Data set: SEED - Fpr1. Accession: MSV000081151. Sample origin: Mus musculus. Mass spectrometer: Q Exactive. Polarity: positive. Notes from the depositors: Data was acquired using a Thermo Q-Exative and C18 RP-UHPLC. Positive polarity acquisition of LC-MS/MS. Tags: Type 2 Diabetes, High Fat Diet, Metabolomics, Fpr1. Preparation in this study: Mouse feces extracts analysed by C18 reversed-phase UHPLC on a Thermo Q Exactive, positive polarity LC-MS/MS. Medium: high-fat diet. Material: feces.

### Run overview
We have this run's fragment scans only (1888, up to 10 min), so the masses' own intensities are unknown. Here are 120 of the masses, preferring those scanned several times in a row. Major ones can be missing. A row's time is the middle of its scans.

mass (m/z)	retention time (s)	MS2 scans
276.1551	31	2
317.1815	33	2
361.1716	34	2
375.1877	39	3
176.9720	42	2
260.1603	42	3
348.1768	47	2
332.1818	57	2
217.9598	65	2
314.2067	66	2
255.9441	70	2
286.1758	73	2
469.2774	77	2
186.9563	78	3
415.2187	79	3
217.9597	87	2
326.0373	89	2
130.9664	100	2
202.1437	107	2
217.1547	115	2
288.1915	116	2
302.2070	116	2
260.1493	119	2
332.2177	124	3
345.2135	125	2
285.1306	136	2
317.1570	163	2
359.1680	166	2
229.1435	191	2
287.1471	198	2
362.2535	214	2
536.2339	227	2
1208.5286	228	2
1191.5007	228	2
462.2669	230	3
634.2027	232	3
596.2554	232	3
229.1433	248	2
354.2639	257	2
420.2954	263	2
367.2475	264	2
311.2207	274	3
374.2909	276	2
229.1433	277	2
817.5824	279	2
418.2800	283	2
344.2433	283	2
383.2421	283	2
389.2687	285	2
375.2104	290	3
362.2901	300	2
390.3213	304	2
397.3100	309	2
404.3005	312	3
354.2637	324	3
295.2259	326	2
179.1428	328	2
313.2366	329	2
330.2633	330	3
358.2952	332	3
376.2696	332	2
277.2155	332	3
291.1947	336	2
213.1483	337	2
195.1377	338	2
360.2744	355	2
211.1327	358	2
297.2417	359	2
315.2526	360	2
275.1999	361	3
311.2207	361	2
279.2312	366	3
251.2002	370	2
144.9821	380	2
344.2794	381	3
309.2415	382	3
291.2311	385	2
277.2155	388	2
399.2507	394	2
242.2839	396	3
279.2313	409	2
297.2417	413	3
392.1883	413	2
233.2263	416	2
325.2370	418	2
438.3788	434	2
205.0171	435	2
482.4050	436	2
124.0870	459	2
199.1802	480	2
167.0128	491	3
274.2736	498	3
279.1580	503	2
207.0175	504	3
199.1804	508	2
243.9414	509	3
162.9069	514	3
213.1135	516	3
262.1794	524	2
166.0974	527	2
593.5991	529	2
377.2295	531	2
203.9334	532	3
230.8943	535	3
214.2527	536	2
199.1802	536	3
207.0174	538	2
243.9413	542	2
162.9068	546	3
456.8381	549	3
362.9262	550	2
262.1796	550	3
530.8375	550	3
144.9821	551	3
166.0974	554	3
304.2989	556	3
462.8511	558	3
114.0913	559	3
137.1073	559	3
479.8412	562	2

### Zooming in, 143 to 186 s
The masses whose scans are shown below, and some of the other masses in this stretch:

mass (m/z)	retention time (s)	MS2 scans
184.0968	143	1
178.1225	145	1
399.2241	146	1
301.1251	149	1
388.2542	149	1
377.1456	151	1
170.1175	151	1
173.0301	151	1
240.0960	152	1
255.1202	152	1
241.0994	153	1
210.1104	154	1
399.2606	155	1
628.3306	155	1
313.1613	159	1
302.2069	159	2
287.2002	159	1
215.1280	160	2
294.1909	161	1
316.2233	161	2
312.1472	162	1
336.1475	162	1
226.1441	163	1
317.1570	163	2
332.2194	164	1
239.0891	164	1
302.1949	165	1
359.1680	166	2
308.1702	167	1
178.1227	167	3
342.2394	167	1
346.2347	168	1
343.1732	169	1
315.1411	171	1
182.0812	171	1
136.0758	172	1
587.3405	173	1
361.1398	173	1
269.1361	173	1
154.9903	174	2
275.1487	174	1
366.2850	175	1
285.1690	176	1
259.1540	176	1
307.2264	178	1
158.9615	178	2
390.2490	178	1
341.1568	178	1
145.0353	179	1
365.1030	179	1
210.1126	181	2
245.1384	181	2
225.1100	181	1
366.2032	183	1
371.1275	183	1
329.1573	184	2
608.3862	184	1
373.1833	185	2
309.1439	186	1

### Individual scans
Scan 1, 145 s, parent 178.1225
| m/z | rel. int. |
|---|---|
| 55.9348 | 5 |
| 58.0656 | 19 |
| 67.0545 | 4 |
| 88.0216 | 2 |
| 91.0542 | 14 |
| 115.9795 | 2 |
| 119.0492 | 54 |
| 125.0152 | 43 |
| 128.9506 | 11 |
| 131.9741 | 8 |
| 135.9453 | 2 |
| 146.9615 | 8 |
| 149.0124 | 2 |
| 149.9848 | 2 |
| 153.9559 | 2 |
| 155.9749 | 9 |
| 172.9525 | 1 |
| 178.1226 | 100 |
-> Ion C11H16NO+, likely [M+H]+ of C11H15NO; structure open. Confidence 0.98.
Annotated peaks:
- 178.1226 precursor
- 119.0492 C8H7O+ (C3H9N lost)
- 91.0542 C7H7+ (C4H9NO lost)
- 67.0545 C5H7+
- 58.0656 C3H8N+

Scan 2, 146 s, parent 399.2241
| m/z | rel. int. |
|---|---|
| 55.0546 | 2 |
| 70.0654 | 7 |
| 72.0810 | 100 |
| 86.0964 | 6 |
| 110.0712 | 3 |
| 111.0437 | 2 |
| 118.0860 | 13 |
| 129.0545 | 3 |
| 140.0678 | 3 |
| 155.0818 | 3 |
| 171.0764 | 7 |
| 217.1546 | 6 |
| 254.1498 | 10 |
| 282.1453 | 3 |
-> Tentative composition C18H31N4O6+. Another ion of the same compound would help confirm this. Confidence 0.71.
Annotated peaks:
- 254.1498 C12H20N3O3+
- 217.1546 C10H21N2O3+
- 171.0764 C7H11N2O3+
- 118.0860 C5H12NO2+
- 86.0964 C5H12N+
- 72.0810 C4H10N+
- 70.0654 C4H8N+

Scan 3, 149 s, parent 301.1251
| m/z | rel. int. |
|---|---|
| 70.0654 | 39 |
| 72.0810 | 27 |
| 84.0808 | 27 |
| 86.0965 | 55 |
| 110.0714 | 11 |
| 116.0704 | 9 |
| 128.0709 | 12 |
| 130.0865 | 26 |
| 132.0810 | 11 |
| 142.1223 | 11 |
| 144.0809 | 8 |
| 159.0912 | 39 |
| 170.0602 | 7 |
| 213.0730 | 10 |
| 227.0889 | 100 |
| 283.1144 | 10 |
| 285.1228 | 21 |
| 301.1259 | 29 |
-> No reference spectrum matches. Formula: undetermined. Losses from the precursor: H2O to 283.1144. By mass alone: 159.0912 C10H11N2+, 116.0704 C5H10NO2+, 86.0965 C5H12N+, 84.0808 C5H10N+, 72.0810 C4H10N+, 70.0654 C4H8N+.

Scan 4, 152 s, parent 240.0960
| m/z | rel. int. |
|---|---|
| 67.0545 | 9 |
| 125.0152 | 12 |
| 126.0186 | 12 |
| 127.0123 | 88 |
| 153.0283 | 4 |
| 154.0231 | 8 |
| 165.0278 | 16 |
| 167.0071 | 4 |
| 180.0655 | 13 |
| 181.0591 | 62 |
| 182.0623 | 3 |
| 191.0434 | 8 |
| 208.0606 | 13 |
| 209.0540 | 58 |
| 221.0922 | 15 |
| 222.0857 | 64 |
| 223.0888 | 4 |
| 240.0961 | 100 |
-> Tentative composition C13H17ClNO+. What was isolated is the M+2 isotope of that ion.

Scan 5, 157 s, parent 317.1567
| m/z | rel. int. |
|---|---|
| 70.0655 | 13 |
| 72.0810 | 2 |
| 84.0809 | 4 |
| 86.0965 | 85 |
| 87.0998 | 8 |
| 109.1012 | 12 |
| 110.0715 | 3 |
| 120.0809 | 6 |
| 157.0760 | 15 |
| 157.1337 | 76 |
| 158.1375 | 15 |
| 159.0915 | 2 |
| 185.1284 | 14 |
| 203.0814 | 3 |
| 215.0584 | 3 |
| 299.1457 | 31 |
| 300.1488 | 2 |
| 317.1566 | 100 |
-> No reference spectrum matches. Candidate ion formulas, none certain: C11H21N6O5+, score 0.79. Top candidate: [M+H]+ of C11H20N6O5. If C11H21N6O5+: peaks explained: 299.1457 C11H19N6O4+, 185.1284 C9H17N2O2+, 157.1337 C8H17N2O+, 120.0809 C8H10N+, 86.0965 C5H12N+, 84.0809 C5H10N+, 70.0655 C4H8N+. Losses from the precursor: H2O to 299.1457.

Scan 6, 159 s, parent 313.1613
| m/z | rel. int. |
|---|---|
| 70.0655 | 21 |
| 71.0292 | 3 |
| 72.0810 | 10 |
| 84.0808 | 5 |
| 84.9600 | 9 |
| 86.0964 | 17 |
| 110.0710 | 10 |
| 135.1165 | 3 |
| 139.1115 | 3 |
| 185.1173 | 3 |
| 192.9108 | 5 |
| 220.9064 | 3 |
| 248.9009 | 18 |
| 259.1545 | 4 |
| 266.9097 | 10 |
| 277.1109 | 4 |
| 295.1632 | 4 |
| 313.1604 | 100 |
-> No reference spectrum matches. Formula: undetermined. By mass alone: 135.1165 C10H15+, 110.0710 C5H8N3+, 86.0964 C5H12N+, 84.0808 C5H10N+, 72.0810 C4H10N+, 70.0655 C4H8N+.

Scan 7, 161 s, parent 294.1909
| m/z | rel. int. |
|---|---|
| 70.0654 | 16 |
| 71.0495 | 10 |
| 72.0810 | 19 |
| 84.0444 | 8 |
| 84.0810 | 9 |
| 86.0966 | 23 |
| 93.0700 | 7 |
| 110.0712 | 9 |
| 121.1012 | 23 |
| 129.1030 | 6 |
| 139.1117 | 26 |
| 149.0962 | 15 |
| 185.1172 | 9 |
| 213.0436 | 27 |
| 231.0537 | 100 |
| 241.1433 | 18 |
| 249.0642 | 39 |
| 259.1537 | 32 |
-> Tentative composition C13H28NO6+. The call may need more than this one scan. Confidence 0.80.
Annotated peaks:
- 259.1537 C13H23O5+ (H2O + NH3 lost)
- 241.1433 C13H21O4+ (2 H2O + NH3 lost)
- 185.1172 C10H17O3+
- 149.0962 C10H13O+
- 139.1117 C9H15O+
- 121.1012 C9H13+
- 93.0700 C7H9+
- 71.0495 C4H7O+

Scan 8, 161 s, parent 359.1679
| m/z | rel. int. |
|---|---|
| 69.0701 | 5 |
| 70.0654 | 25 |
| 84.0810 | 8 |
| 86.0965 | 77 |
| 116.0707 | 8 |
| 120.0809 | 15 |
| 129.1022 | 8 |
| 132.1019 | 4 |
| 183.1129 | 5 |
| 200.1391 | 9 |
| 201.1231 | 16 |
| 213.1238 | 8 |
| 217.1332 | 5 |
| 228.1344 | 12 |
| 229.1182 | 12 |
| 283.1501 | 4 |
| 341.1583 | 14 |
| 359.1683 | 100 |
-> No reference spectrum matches. Formula: undetermined. Losses from the precursor: H2O to 341.1583. By mass alone: 120.0809 C8H10N+, 116.0707 C5H10NO2+, 86.0965 C5H12N+, 84.0810 C5H10N+, 70.0654 C4H8N+, 69.0701 C5H9+.

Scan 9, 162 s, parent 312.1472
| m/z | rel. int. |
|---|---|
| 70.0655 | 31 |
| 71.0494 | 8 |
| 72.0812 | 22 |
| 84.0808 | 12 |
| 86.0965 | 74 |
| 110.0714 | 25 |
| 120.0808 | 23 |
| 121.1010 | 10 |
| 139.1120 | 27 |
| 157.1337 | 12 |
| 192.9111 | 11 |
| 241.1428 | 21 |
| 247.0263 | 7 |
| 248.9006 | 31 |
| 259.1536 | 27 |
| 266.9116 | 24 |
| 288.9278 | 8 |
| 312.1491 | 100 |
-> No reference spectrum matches. Formula: undetermined. By mass alone: 157.1337 C8H17N2O+, 139.1120 C9H15O+, 121.1010 C9H13+, 120.0808 C8H10N+, 86.0965 C5H12N+, 84.0808 C5H10N+, 72.0812 C4H10N+, 71.0494 C4H7O+, 70.0655 C4H8N+.

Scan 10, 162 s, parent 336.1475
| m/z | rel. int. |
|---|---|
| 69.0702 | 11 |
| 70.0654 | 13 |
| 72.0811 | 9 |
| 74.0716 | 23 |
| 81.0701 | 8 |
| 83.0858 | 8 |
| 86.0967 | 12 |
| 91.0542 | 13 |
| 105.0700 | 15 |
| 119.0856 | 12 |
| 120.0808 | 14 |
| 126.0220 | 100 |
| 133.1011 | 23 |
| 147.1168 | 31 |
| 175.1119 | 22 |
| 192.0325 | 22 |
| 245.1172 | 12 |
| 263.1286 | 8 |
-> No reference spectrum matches. Candidate ion formulas, none certain: C17H23ClN3O2+, score 0.42. By mass alone: 147.1168 C11H15+, 133.1011 C10H13+, 120.0808 C8H10N+, 119.0856 C9H11+, 105.0700 C8H9+, 91.0542 C7H7+, 86.0967 C5H12N+, 83.0858 C6H11+, 81.0701 C6H9+, 74.0716 C2H8N3+, 72.0811 C4H10N+, 70.0654 C4H8N+, 69.0702 C5H9+.

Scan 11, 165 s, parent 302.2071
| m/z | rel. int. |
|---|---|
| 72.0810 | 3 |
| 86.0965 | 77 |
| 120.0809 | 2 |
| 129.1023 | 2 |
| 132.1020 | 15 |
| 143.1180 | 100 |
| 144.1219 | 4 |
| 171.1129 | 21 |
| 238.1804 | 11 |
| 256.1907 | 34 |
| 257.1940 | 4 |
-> Ion C14H28N3O4+, likely [M+H]+ of C14H27N3O4; structure open. Confidence 0.96.
Annotated peaks:
- 171.1129 C8H15N2O2+
- 143.1180 C7H15N2O+
- 132.1020 C6H14NO2+
- 86.0965 C5H12N+
Structure candidates for C14H27N3O4 [M+H]+, most likely first:
- Gly-Ile-Ile, CCC(C)C(NC(=O)C(NC(=O)CN)C(C)CC)C(=O)O: 17%
- Gly-Leu-Ile, CCC(C)C(NC(=O)C(CC(C)C)NC(=O)CN)C(=O)O: 5%
- Gly-Ile-Leu, CCC(C)C(NC(=O)CN)C(=O)NC(CC(C)C)C(=O)O: 4%
- none of these: 74%

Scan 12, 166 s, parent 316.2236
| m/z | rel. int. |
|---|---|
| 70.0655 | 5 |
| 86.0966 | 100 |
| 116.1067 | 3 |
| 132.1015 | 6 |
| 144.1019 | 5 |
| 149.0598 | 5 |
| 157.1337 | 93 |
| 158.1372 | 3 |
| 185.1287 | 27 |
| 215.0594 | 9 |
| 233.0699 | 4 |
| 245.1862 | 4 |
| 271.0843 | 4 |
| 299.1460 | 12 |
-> Ion C15H30N3O4+, likely [M+H]+ of C15H29N3O4; structure open. Confidence 0.98.
Annotated peaks:
- 185.1287 C9H17N2O2+
- 157.1337 C8H17N2O+
- 149.0598 C9H9O2+
- 144.1019 C7H14NO2+
- 132.1015 C6H14NO2+
- 86.0966 C5H12N+
- 70.0655 C4H8N+
Structure candidates for C15H29N3O4 [M+H]+, most likely first:
- Ala-Ile-Ile, CCC(C)C(NC(=O)C(NC(=O)C(C)N)C(C)CC)C(=O)O: 8%
- Ala-Ile-Leu, CCC(C)C(NC(=O)C(C)N)C(=O)NC(CC(C)C)C(=O)O: 6%
- Ala-Leu-Ile, CCC(C)C(NC(=O)C(CC(C)C)NC(=O)C(C)N)C(=O)O: 5%
- Ala-Leu-Leu, CC(C)CC(NC(=O)C(CC(C)C)NC(=O)C(C)N)C(=O)O: 3%
- none of these: 78%

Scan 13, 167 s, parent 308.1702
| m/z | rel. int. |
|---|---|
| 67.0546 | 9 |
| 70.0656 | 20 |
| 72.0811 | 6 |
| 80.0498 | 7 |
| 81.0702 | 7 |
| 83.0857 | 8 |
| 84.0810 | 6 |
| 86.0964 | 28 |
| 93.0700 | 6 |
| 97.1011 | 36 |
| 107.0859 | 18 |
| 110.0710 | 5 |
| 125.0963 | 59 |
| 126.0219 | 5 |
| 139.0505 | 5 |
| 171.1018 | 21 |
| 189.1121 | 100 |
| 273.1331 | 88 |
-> Tentative composition C13H26NO7+. Confidence 0.57.
Annotated peaks:
- 273.1331 C13H21O6+ (H2O + NH3 lost)
- 189.1121 C9H17O4+
- 171.1018 C9H15O3+
- 125.0963 C8H13O+
- 107.0859 C8H11+
- 97.1011 C7H13+
- 93.0700 C7H9+
- 86.0964 C5H12N+
- 84.0810 C5H10N+
- 83.0857 C6H11+
- 81.0702 C6H9+
- 80.0498 C5H6N+
- 72.0811 C4H10N+
- 70.0656 C4H8N+
- 67.0546 C5H7+

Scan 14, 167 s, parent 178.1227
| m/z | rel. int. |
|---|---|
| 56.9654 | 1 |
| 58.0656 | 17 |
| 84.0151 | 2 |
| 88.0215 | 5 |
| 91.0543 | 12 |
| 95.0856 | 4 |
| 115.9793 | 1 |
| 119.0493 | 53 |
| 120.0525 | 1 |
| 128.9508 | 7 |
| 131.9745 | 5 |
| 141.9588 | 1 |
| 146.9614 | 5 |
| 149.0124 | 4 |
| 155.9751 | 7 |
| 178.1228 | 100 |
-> The ion is C11H16NO+. Confidence 1.00.
Annotated peaks:
- 178.1228 precursor
- 119.0493 C8H7O+ (C3H9N lost)
- 95.0856 C7H11+ (C4H5NO lost)
- 91.0543 C7H7+ (C4H9NO lost)
- 58.0656 C3H8N+
Structure candidates for C11H16NO [M]+, most likely first:
- (2-formylphenyl)methyl-trimethylazanium, C[N+](C)(C)Cc1ccccc1C=O: 28%
- trimethyl(phenacyl)azanium, C[N+](C)(C)CC(=O)c1ccccc1: 17%
- (3-formylphenyl)methyl-trimethylazanium, C[N+](C)(C)Cc1cccc(C=O)c1: 11%
- (4-formylphenyl)methyl-trimethylazanium, C[N+](C)(C)Cc1ccc(C=O)cc1: 7%
- none of these: 37%

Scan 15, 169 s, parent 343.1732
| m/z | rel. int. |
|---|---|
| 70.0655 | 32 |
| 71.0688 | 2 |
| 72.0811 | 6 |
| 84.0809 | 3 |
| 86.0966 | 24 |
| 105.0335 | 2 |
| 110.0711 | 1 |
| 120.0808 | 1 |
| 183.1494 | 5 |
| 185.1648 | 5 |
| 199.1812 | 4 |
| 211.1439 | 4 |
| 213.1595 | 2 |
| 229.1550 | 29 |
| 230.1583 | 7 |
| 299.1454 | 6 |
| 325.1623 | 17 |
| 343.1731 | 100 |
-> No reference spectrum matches. Formula: undetermined. Losses from the precursor: H2O to 325.1623. By mass alone: 86.0966 C5H12N+, 84.0809 C5H10N+, 72.0811 C4H10N+, 70.0655 C4H8N+.

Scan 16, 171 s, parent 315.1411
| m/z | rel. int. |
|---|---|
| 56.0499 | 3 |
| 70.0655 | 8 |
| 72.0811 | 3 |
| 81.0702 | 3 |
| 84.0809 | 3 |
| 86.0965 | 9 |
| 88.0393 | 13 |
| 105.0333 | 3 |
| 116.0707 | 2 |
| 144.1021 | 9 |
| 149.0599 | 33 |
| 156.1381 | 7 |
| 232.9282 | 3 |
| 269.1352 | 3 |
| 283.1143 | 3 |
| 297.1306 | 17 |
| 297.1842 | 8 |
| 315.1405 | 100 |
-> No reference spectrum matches. Formula: undetermined. Losses from the precursor: H2O to 297.1306, CH4O to 283.1143. By mass alone: 144.1021 C7H14NO2+, 116.0707 C5H10NO2+, 88.0393 C3H6NO2+, 86.0965 C5H12N+, 84.0809 C5H10N+, 81.0702 C6H9+, 72.0811 C4H10N+, 70.0655 C4H8N+, 56.0499 C3H6N+.

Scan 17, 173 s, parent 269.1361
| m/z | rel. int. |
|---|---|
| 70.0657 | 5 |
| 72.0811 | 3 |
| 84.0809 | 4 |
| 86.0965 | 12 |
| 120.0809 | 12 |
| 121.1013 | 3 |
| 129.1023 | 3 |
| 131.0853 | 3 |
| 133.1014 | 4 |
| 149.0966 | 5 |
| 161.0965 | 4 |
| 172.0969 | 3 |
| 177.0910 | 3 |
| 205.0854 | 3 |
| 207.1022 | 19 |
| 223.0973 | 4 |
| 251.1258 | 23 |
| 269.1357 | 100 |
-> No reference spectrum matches. Formula: undetermined. Losses from the precursor: H2O to 251.1258. By mass alone: 133.1014 C10H13+, 131.0853 C10H11+, 129.1023 C6H13N2O+, 120.0809 C8H10N+, 86.0965 C5H12N+, 84.0809 C5H10N+, 72.0811 C4H10N+, 70.0657 C4H8N+.

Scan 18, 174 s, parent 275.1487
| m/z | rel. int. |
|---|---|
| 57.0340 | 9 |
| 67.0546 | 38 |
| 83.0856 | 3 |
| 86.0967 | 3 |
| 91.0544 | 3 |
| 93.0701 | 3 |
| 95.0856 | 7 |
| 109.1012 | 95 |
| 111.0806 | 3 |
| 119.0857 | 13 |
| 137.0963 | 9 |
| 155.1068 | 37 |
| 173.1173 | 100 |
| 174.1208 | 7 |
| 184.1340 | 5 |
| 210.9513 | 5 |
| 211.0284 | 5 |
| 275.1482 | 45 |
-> Tentative composition C13H23O6+. Confidence 0.88.
Annotated peaks:
- 275.1482 precursor
- 173.1173 C9H17O3+
- 155.1068 C9H15O2+
- 137.0963 C9H13O+
- 119.0857 C9H11+
- 109.1012 C8H13+
- 95.0856 C7H11+
- 67.0546 C5H7+
- 57.0340 C3H5O+

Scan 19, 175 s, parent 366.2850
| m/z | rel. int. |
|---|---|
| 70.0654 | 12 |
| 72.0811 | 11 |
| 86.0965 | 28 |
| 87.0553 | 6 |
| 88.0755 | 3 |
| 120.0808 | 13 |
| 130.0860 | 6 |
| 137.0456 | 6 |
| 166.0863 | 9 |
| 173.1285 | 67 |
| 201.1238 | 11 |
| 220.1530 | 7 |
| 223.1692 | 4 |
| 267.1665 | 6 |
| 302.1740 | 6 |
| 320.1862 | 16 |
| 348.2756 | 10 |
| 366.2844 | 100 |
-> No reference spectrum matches. Formula: undetermined. Losses from the precursor: H2O to 348.2756. By mass alone: 120.0808 C8H10N+, 88.0755 C4H10NO+, 87.0553 C3H7N2O+, 86.0965 C5H12N+, 72.0811 C4H10N+, 70.0654 C4H8N+.

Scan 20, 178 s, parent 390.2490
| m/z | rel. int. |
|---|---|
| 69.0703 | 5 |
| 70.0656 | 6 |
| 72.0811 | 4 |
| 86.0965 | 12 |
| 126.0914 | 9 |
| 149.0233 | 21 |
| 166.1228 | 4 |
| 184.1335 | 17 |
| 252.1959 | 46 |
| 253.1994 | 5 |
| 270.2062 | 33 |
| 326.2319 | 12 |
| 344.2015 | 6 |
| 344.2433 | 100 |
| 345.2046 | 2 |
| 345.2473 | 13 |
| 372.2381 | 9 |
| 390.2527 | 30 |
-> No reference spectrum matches. Candidate ion formulas, none certain: C19H36NO7+, score 0.70. Top candidate: [M+H]+ of C19H35NO7. If C19H36NO7+: assigned product ions: 372.2381 C19H34NO6+, 344.2433 C18H34NO5+, 326.2319 C18H32NO4+, 270.2062 C15H28NO3+, 252.1959 C15H26NO2+, 184.1335 C10H18NO2+, 166.1228 C10H16NO+, 149.0233 C8H5O3+, 126.0914 C7H12NO+, 86.0965 C5H12N+, 70.0656 C4H8N+, 69.0703 C5H9+. Losses from the precursor: CH2O2 to 344.2433, CH2O2 + H2O to 326.2319.

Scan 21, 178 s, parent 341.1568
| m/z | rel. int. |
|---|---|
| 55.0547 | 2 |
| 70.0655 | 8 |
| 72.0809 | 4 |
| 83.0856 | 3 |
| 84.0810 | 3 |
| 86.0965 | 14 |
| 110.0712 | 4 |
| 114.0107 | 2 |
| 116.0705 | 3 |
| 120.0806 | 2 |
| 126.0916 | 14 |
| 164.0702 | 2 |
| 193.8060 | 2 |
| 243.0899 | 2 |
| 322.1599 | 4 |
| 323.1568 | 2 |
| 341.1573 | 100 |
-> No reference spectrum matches. Candidate ion formulas, none certain: C13H21N6O5+, score 0.11. By mass alone: 126.0916 C7H12NO+, 120.0806 C8H10N+, 116.0705 C5H10NO2+, 110.0712 C5H8N3+, 86.0965 C5H12N+, 84.0810 C5H10N+, 83.0856 C6H11+, 72.0809 C4H10N+, 70.0655 C4H8N+, 55.0547 C4H7+.

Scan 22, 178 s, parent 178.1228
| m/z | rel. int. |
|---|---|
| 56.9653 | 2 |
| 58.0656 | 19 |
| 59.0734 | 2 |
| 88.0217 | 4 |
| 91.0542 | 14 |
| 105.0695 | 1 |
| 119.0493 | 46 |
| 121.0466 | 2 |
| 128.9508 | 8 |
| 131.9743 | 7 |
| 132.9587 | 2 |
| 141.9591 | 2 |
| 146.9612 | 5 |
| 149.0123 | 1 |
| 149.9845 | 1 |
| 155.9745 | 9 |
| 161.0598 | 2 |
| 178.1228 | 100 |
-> The ion is C11H16NO+. Confidence 1.00.
Annotated peaks:
- 178.1228 precursor
- 119.0493 C8H7O+ (C3H9N lost)
- 91.0542 C7H7+ (C4H9NO lost)
- 58.0656 C3H8N+
Structure candidates for C11H16NO [M]+, most likely first:
- (2-formylphenyl)methyl-trimethylazanium, C[N+](C)(C)Cc1ccccc1C=O: 28%
- trimethyl(phenacyl)azanium, C[N+](C)(C)CC(=O)c1ccccc1: 17%
- (3-formylphenyl)methyl-trimethylazanium, C[N+](C)(C)Cc1cccc(C=O)c1: 11%
- (4-formylphenyl)methyl-trimethylazanium, C[N+](C)(C)Cc1ccc(C=O)cc1: 7%
- none of these: 37%

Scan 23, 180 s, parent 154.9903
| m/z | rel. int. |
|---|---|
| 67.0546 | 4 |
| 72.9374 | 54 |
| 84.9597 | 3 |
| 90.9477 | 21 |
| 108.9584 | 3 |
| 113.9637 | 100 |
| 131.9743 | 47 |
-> Reads as inorganic or metal-containing ion. Confidence 0.80.

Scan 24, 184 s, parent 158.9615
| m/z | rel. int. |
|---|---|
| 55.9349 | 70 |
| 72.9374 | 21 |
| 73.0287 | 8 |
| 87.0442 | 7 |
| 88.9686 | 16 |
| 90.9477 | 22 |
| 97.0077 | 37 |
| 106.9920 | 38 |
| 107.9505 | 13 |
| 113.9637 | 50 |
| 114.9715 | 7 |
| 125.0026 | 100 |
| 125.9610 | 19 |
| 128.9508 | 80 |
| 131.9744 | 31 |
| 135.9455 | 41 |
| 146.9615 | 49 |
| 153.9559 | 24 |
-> Reads as salt cluster ion. Confidence 0.80.

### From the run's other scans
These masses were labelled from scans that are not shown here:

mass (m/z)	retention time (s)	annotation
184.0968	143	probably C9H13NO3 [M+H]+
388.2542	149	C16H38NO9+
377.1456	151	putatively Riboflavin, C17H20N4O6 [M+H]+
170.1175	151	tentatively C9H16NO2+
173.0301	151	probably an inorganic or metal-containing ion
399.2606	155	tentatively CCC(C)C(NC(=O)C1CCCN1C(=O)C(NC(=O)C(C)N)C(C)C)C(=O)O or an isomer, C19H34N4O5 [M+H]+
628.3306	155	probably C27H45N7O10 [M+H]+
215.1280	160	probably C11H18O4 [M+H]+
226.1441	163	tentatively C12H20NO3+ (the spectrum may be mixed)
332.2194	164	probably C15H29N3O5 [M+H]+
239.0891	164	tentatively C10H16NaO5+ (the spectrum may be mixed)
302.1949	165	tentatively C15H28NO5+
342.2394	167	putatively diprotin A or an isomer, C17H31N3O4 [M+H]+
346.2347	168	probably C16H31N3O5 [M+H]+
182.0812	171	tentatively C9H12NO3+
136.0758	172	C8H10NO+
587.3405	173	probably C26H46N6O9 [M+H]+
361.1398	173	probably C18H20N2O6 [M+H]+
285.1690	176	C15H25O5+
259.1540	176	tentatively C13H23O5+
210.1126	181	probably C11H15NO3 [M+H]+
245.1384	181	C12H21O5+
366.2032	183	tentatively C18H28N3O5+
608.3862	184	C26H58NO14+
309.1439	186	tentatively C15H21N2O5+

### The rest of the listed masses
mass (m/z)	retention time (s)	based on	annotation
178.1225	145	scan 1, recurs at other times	probably C11H15NO [M+H]+ (perhaps background, or a peak's tail)
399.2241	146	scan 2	tentatively C18H31N4O6+
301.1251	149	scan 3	unassigned
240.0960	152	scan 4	perhaps an isotope peak of C13H17ClNO+
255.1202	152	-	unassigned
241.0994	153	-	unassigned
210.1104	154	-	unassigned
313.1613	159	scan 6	unassigned
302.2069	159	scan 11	probably C14H27N3O4 [M+H]+
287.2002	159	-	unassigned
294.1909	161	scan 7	tentatively C13H28NO6+
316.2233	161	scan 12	probably C15H29N3O4 [M+H]+
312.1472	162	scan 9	unassigned
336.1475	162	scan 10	unassigned
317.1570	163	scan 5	unassigned
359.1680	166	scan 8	unassigned
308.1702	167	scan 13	tentatively C13H26NO7+
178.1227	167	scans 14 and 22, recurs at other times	C11H16NO+ (perhaps background, or a peak's tail)
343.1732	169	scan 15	unassigned
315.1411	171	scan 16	unassigned
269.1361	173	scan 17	unassigned
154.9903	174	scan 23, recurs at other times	probably an inorganic or metal-containing ion (perhaps background, or a peak's tail)
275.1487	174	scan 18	tentatively C13H23O6+
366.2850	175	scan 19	unassigned
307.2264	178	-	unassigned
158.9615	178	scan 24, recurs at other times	probably a salt cluster ion (perhaps background, or a peak's tail)
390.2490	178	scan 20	unassigned
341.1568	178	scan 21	unassigned
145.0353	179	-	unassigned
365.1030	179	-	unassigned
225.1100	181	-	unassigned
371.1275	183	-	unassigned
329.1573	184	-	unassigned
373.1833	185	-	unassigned